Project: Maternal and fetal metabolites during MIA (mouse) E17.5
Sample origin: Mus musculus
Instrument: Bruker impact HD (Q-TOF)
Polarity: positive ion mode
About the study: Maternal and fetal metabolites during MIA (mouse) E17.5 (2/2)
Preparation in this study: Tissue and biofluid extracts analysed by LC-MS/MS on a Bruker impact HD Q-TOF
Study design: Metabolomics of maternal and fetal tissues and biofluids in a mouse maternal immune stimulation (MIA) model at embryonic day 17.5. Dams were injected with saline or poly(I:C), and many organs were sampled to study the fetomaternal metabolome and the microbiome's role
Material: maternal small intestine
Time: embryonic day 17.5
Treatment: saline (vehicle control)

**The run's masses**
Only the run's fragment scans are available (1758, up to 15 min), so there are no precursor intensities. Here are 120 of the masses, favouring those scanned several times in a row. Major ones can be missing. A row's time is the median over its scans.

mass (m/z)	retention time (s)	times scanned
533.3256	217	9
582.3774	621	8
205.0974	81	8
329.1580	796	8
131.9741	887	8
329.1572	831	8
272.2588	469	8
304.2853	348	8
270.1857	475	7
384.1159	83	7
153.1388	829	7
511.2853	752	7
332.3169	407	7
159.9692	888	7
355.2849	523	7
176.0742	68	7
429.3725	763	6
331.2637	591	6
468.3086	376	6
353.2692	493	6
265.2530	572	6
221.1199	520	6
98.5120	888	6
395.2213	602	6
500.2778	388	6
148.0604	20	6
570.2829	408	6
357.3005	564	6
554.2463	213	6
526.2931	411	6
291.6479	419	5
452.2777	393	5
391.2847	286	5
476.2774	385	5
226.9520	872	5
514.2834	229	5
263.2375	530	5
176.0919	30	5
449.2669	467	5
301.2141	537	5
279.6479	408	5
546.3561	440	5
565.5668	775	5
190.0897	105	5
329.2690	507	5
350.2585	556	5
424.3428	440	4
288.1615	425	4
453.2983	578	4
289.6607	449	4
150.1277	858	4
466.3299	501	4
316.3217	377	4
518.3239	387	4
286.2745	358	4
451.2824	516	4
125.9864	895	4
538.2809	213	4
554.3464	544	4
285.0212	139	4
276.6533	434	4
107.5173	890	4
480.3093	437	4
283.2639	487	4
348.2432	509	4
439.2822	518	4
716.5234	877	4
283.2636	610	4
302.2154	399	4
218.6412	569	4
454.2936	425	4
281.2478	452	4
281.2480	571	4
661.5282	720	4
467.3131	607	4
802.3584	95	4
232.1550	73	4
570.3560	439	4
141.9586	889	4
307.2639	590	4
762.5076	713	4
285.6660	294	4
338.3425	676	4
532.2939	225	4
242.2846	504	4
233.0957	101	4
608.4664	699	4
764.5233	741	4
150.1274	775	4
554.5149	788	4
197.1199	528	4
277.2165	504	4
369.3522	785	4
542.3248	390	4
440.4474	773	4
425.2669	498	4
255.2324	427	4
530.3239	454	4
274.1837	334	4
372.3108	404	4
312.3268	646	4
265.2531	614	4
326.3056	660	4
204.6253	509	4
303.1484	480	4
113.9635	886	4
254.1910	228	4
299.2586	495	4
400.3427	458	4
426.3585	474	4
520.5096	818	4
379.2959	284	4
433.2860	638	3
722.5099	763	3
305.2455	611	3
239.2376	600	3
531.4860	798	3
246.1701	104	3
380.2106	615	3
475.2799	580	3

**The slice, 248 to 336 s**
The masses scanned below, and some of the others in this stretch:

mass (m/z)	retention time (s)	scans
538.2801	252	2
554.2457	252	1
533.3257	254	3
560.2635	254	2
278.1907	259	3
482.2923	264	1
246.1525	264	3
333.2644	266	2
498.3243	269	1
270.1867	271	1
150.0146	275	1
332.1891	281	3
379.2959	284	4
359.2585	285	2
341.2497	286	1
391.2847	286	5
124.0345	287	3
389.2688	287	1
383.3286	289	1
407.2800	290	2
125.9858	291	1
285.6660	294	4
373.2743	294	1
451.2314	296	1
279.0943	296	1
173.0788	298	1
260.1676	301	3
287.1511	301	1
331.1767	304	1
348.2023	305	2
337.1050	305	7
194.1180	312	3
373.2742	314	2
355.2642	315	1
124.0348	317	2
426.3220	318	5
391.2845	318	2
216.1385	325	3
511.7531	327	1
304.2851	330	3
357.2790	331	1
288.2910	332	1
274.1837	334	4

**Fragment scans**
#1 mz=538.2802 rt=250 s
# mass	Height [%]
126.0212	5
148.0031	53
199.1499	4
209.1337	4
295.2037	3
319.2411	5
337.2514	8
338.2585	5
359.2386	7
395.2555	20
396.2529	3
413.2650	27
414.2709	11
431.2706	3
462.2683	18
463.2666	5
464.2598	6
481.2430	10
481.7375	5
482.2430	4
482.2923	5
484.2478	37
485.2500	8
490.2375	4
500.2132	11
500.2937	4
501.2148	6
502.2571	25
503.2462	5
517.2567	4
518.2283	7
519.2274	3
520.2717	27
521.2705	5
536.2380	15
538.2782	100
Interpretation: [M+Na]+ of C26H45NO7S. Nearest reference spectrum Taurocholic acid, CC(CCC(O)=NCCS(=O)(=O)O)C1CCC2C3C(O)CC4CC(O)CCC4(C)C3CC(O)C12C; the fit is partial, so an isomer is as likely. Ambiguous: CC(CCC(=O)NCCS(=O)(=O)O)C1C(O)CC2C3C(O)CC4CC(O)CCC4(C)C3CCC21C fits too. Class: Lipids and lipid-like molecules > Steroids and steroid derivatives.
Peak formulas, by exact mass:
m/z 126.0212 C2H8NO3S+
m/z 209.1337 C11H22NaS+
m/z 295.2037 C19H28NaO+
m/z 319.2411 C24H31+
m/z 337.2514 C24H33O+
m/z 338.2585 C22H35NaO+•
m/z 413.2650 C24H38NaO4+
m/z 462.2683 C26H40NO4S+
m/z 463.2666 C24H40NaO7+ loss of C2H5NS
m/z 520.2717 C26H43NNaO6S+ loss of H2O
m/z 538.2782 C26H45NNaO7S+ (precursor)

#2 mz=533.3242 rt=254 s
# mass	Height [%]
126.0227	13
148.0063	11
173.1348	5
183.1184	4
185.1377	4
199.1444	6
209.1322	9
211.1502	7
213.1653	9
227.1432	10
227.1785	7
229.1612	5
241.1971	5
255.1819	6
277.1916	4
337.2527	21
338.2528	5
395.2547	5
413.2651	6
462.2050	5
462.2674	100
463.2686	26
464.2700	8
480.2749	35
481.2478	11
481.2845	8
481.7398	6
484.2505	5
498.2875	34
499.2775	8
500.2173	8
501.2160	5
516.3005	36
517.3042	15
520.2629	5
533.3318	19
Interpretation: Elutes with scan 1, and together they fit one molecule, C26H45NO7S, as [M+Na]+ there and [M+NH4]+ here. [M+NH4]+ of C26H45NO7S; probably Taurocholic acid, CC(CCC(=O)NCCS(=O)(=O)O)C1CCC2C3C(O)CC4CC(O)CCC4(C)C3CC(O)C12C or a near isomer. (p = 0.81). Likely class: Steroids and steroid derivatives.
Peak formulas, by exact mass:
m/z 126.0227 C2H8NO3S+
m/z 148.0063 C4H6NO3S+
m/z 173.1348 C10H21S+
m/z 199.1444 C10H19N2O2+
m/z 227.1432 C16H19O+
m/z 227.1785 C17H23+
m/z 229.1612 C13H25OS+
m/z 277.1916 C16H25N2O2+
m/z 338.2528 C16H36NO6+
m/z 395.2547 C21H35N2O5+
m/z 413.2651 C21H37N2O6+
m/z 462.2674 C26H40NO4S+
m/z 498.2875 C26H44NO6S+ loss of H2O + NH3
Possible structures for C26H45NO7S [M+NH4]+ (probability):
0.21 Taurocholic acid, CC(CCC(=O)NCCS(=O)(=O)O)C1CCC2C3C(O)CC4CC(O)CCC4(C)C3CC(O)C12C
0.09 CC(CCC(=O)NCCS(=O)(=O)O)C1CCC2C3(O)CCC4CC(O)CCC4(C)C3CC(O)C12C
0.05 CC(CCC(=O)NCCS(=O)(=O)O)C1CCC2C3C(O)CC4CC(O)CCC4(C)C3(O)CCC12C
0.05 CC1CC(O)CC2CC(O)C3C(CC(O)C4(C)C(C(C)CCC(=O)NCCS(=O)(=O)O)CCC34)C12
0.04 CC(CCC(=O)NCCS(=O)(=O)O)C1C(O)CC2C3C(O)CC4CC(O)CCC4(C)C3CCC21C
0.56 something else

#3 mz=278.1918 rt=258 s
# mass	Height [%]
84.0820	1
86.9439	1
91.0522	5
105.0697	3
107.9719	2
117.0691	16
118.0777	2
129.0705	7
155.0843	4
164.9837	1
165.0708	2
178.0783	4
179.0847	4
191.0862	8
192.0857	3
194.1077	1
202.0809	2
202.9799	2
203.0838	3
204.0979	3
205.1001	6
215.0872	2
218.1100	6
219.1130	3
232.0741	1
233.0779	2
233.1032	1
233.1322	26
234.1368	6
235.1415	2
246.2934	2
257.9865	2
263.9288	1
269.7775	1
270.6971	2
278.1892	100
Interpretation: Ion formula C20H24N+; adduct and structure open. (p = 1.00). Likely class: Dibenzocycloheptenes.
Peak formulas, by exact mass:
m/z 105.0697 C8H9+
m/z 117.0691 C9H9+
m/z 129.0705 C10H9+
m/z 165.0708 C13H9+
m/z 178.0783 C14H10+•
m/z 179.0847 C14H11+ loss of C6H13N
m/z 191.0862 C15H11+ loss of C5H13N
m/z 233.1322 C18H17+ loss of C2H7N
m/z 278.1892 C20H24N+ (precursor)

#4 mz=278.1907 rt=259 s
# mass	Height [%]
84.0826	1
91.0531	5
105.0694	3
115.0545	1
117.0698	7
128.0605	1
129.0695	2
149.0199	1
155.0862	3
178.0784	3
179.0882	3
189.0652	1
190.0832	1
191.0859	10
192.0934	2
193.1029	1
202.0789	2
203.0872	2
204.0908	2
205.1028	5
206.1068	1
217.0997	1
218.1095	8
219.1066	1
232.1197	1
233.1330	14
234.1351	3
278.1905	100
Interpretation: Ion formula C20H24N+; adduct and structure open. (p = 1.00). Likely class: Dibenzocycloheptenes.
Peak formulas, by exact mass:
m/z 105.0694 C8H9+
m/z 115.0545 C9H7+
m/z 117.0698 C9H9+
m/z 129.0695 C10H9+
m/z 155.0862 C12H11+
m/z 178.0784 C14H10+•
m/z 191.0859 C15H11+ loss of C5H13N
m/z 192.0934 C15H12+•
m/z 218.1095 C17H14+•
m/z 233.1330 C18H17+ loss of C2H7N
m/z 278.1905 C20H24N+ (precursor)

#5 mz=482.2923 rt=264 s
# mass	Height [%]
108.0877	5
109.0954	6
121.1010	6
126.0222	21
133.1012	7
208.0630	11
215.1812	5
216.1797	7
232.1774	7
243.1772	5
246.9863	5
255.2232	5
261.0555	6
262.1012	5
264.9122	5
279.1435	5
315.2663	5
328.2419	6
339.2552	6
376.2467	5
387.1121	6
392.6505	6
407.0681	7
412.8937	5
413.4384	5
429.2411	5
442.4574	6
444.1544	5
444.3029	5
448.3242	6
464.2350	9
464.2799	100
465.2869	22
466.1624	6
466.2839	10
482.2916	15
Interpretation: Fragments with one fitting formula: 133.1012 C10H13+, 121.1010 C9H13+.

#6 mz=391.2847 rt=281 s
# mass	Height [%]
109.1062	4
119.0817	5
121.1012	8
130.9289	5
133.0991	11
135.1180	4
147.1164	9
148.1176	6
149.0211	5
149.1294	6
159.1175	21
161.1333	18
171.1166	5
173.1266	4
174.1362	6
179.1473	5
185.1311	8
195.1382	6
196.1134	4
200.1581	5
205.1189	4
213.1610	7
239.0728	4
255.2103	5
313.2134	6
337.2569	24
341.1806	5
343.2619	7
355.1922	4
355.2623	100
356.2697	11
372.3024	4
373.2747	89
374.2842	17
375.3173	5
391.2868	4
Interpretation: Ion formula C24H39O4+; adduct and structure open. (p = 1.00). Likely class: Steroids and steroid derivatives.
Peak formulas, by exact mass:
m/z 121.1012 C9H13+
m/z 147.1164 C11H15+
m/z 159.1175 C12H15+
m/z 161.1333 C12H17+
m/z 171.1166 C13H15+
m/z 195.1382 C12H19O2+
m/z 255.2103 C19H27+
m/z 343.2619 C23H35O2+ loss of CH4O2
m/z 355.2623 C24H35O2+ loss of 2 H2O
m/z 356.2697 C24H36O2+•
m/z 373.2747 C24H37O3+ loss of H2O
m/z 391.2868 C24H39O4+ (precursor)

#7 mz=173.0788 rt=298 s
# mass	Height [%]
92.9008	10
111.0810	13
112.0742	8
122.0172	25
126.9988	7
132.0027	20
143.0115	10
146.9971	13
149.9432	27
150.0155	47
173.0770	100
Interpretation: Best ion formula, uncertain: C6H14NaO4+. The call may need more than this one scan. Much of the strong signal is not assigned to this ion.

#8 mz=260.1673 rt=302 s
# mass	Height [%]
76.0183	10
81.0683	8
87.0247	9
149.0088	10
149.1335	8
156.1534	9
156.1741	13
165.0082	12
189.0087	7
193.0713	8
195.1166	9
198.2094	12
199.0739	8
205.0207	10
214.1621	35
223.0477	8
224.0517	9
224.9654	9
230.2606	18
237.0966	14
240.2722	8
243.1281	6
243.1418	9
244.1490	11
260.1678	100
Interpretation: Losses from the precursor: CH2O2 to 214.1621. Fragments with one fitting formula: 156.1741 C10H22N+.

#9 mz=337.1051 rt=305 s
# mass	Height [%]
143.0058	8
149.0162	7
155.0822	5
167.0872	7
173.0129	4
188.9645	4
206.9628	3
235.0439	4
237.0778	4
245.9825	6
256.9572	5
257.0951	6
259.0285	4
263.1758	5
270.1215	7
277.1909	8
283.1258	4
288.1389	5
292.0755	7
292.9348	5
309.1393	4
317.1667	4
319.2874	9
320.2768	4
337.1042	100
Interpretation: Best ion formula, uncertain: C18H18NaO5+. A better scan would help confirm this.

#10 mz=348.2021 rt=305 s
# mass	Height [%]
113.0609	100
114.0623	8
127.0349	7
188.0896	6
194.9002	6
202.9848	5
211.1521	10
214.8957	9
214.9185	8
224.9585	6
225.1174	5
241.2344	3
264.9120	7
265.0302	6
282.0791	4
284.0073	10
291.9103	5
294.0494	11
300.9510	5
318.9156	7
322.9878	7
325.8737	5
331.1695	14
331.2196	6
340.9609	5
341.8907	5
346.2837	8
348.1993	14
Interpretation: Best ion formula, uncertain: C16H30NO7+.

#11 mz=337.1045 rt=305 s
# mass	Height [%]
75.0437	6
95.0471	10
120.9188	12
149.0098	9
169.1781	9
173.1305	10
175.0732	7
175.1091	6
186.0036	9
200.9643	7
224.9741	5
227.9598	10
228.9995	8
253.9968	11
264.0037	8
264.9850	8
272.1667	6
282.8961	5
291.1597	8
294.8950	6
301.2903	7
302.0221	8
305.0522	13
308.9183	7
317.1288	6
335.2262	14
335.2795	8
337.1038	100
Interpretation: Best ion formula, uncertain: C18H18NaO5+. A better scan would help confirm this.

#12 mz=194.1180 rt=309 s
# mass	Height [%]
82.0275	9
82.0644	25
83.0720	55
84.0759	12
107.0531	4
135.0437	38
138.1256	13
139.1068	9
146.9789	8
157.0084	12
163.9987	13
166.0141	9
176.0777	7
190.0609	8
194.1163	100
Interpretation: Best ion formula, uncertain: C11H16NO2+. (p = 0.69).
Peak formulas, by exact mass:
m/z 82.0644 C5H8N+
m/z 135.0437 C8H7O2+ loss of C3H9N
m/z 194.1163 C11H16NO2+ (precursor)

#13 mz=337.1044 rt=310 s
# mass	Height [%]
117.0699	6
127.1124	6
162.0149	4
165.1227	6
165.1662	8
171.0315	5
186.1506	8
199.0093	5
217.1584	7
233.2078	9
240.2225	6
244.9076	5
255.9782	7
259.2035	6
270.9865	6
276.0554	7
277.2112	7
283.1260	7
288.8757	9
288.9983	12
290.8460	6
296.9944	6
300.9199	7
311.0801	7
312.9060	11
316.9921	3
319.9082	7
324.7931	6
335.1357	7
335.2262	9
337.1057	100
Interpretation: Best ion formula, uncertain: C18H18NaO5+. A better scan would help confirm this.

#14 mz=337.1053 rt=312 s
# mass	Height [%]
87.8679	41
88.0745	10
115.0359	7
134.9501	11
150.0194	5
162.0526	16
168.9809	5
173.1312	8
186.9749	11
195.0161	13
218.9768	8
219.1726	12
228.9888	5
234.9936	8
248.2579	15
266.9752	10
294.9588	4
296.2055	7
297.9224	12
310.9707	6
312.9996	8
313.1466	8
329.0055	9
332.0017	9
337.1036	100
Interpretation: Best ion formula, uncertain: C18H18NaO5+. A better scan would help confirm this.

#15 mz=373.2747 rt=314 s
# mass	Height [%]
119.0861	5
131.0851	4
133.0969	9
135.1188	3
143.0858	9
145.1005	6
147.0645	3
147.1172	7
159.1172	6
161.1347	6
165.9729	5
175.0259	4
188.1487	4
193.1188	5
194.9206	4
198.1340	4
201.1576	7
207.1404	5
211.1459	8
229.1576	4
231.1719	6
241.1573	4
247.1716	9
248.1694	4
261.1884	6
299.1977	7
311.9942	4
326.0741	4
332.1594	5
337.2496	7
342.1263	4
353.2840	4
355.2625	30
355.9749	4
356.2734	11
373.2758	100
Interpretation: Fragments with one fitting formula: 159.1172 C12H15+, 147.1172 C11H15+, 143.0858 C11H11+, 133.0969 C5H13N2O2+, 131.0851 C10H11+.

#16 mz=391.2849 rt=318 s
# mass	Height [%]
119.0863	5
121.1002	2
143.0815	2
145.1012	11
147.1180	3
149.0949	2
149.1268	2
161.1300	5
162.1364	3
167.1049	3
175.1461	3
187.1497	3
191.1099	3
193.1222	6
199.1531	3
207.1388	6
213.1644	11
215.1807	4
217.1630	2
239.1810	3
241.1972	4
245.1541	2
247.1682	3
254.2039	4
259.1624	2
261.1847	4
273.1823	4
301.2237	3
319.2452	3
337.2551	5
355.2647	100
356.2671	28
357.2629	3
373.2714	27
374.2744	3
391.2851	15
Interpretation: Ion formula C24H39O4+; adduct and structure open. A better scan would help confirm this.

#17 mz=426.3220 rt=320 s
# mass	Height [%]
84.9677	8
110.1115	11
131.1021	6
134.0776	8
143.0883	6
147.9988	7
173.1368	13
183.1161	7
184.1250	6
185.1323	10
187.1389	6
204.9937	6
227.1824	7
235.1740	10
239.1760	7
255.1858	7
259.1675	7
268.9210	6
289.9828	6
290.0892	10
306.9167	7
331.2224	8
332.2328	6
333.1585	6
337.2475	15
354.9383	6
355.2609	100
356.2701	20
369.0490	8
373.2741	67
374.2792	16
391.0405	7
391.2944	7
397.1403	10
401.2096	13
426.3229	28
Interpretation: Likely formula C24H40O5 ([M+NH4]+, ion C24H44NO5+).

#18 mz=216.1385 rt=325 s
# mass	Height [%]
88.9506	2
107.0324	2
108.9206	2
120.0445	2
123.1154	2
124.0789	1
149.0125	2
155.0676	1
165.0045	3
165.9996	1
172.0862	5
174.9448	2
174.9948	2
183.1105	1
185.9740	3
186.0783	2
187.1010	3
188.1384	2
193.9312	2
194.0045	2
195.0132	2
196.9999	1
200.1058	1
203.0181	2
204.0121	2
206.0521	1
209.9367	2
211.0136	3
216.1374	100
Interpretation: Best ion formula, uncertain: C14H18NO+. A better scan would help confirm this.

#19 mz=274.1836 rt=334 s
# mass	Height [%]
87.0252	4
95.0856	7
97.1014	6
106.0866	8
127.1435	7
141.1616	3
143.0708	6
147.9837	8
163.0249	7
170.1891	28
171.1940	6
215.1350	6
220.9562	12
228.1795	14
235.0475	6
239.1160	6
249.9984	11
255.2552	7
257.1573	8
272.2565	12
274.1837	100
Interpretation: Losses from the precursor: NH3 to 257.1573. Fragments with one fitting formula: 106.0866 C4H12NO2+, 97.1014 C7H13+, 95.0856 C7H11+.

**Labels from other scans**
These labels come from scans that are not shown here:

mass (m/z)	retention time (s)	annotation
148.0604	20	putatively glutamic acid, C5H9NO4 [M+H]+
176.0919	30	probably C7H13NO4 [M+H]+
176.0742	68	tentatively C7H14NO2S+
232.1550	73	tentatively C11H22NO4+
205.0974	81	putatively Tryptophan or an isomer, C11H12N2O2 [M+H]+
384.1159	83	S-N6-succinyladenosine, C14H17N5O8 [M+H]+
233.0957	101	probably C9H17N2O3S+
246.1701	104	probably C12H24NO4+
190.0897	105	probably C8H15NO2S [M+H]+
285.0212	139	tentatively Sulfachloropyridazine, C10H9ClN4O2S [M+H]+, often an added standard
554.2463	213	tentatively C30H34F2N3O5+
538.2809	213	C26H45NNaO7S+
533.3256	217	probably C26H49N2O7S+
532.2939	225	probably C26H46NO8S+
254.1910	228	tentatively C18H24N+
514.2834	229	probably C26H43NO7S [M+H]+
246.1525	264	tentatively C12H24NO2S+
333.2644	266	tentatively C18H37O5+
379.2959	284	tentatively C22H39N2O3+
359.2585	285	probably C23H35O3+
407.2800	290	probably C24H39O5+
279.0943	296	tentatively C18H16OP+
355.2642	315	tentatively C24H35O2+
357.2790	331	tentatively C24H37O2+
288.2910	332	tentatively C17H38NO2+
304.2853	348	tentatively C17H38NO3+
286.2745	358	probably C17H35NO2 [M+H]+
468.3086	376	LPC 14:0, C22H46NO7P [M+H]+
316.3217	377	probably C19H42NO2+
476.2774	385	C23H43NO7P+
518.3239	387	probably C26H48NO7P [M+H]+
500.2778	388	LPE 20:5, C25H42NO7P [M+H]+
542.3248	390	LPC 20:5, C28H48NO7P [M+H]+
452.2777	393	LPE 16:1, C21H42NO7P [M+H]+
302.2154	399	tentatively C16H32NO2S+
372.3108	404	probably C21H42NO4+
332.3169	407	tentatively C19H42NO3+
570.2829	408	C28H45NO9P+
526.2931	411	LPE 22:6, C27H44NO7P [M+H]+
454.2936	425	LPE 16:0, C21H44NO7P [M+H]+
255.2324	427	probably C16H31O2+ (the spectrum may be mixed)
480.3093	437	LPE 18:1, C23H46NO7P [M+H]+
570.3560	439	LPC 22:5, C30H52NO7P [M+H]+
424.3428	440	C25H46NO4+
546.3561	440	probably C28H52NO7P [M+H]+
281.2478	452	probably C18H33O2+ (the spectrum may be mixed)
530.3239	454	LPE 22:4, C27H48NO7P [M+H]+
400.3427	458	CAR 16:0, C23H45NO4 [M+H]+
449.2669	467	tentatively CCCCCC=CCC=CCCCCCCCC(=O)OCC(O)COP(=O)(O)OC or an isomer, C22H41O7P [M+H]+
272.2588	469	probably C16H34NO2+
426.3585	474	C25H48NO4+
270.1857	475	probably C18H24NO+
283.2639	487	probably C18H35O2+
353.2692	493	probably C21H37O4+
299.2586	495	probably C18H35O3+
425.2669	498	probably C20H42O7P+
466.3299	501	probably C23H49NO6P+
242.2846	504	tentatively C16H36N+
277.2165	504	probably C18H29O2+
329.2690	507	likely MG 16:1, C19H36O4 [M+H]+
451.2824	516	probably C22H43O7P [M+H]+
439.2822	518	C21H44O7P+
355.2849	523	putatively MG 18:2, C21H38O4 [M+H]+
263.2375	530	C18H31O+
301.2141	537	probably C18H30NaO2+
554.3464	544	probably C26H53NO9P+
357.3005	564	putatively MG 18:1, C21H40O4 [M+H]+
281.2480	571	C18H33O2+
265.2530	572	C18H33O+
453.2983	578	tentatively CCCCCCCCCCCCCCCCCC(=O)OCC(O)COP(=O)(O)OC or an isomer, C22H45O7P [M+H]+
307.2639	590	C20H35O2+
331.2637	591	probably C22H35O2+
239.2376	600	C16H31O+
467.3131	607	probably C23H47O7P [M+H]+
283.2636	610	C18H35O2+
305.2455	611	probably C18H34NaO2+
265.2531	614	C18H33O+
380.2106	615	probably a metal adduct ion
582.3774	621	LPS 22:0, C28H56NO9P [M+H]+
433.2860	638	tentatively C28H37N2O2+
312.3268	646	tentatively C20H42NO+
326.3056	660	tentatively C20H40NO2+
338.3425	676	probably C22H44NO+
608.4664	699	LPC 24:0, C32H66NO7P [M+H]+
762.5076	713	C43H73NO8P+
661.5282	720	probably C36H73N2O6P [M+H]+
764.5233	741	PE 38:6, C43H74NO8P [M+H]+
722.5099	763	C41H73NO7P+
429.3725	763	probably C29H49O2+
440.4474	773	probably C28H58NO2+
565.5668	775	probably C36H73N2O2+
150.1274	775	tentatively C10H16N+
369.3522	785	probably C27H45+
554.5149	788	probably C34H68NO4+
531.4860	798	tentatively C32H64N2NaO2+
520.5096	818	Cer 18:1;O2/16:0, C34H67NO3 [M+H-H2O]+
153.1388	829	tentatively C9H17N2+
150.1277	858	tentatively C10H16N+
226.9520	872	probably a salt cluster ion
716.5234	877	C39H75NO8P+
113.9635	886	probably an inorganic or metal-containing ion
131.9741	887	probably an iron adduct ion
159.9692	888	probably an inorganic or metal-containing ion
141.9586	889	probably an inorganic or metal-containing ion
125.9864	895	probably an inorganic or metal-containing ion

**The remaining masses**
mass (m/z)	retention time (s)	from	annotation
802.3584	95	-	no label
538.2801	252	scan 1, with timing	probably [M+Na]+ of the molecule that gives 533.3257 (likely Taurocholic acid or an isomer)
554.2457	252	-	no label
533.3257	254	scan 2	likely Taurocholic acid or an isomer, C26H45NO7S [M+NH4]+
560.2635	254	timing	probably [M+2Na-H]+ of the molecule that gives 533.3257 (likely Taurocholic acid or an isomer)
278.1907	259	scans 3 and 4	C20H24N+
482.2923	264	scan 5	no label
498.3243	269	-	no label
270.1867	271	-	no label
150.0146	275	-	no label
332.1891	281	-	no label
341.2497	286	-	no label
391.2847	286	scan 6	C24H39O4+
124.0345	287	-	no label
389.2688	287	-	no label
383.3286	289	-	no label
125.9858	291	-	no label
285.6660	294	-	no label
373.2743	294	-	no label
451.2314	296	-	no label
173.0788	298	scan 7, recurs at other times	tentatively C6H14NaO4+ (the spectrum may be mixed) (perhaps background, or a peak's tail)
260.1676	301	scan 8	no label
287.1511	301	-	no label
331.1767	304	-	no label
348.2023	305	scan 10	tentatively C16H30NO7+
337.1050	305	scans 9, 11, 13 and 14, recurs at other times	tentatively C18H18NaO5+ (perhaps background, or a peak's tail)
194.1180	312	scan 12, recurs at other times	tentatively C11H16NO2+ (perhaps background, or a peak's tail)
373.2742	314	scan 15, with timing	probably [M+H-2H2O]+ of the molecule that gives 426.3220 (C24H40O5)
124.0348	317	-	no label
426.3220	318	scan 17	probably C24H40O5 [M+NH4]+
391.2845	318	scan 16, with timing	probably [M+H-H2O]+ of the molecule that gives 426.3220 (C24H40O5)
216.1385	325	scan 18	tentatively C14H18NO+
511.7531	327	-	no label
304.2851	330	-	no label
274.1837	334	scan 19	no label
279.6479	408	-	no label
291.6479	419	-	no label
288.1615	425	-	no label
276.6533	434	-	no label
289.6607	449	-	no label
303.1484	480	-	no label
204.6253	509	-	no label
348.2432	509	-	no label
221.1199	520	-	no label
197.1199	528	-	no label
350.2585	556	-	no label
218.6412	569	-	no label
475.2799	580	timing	probably [M+Na]+ of the molecule that gives 453.2983 (tentatively CCCCCCCCCCCCCCCCCC(=O)OCC(O)COP(=O)(O)OC or an isomer)
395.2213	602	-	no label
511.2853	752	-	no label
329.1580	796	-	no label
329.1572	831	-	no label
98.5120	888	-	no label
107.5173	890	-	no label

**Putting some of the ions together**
- At 254 s, 3 masses probably come from one molecule, likely Taurocholic acid or an isomer (C26H45NO7S): 533.3257 [M+NH4]+, 538.2801 [M+Na]+ and 560.2635 [M+2Na-H]+.
- At 318 s, 3 masses probably come from one molecule, C24H40O5: 426.3220 [M+NH4]+, 391.2845 [M+H-H2O]+ and 373.2742 [M+H-2H2O]+.
- At 578 s, 2 masses probably come from one molecule, tentatively CCCCCCCCCCCCCCCCCC(=O)OCC(O)COP(=O)(O)OC or an isomer (C22H45O7P): 453.2983 [M+H]+ and 475.2799 [M+Na]+.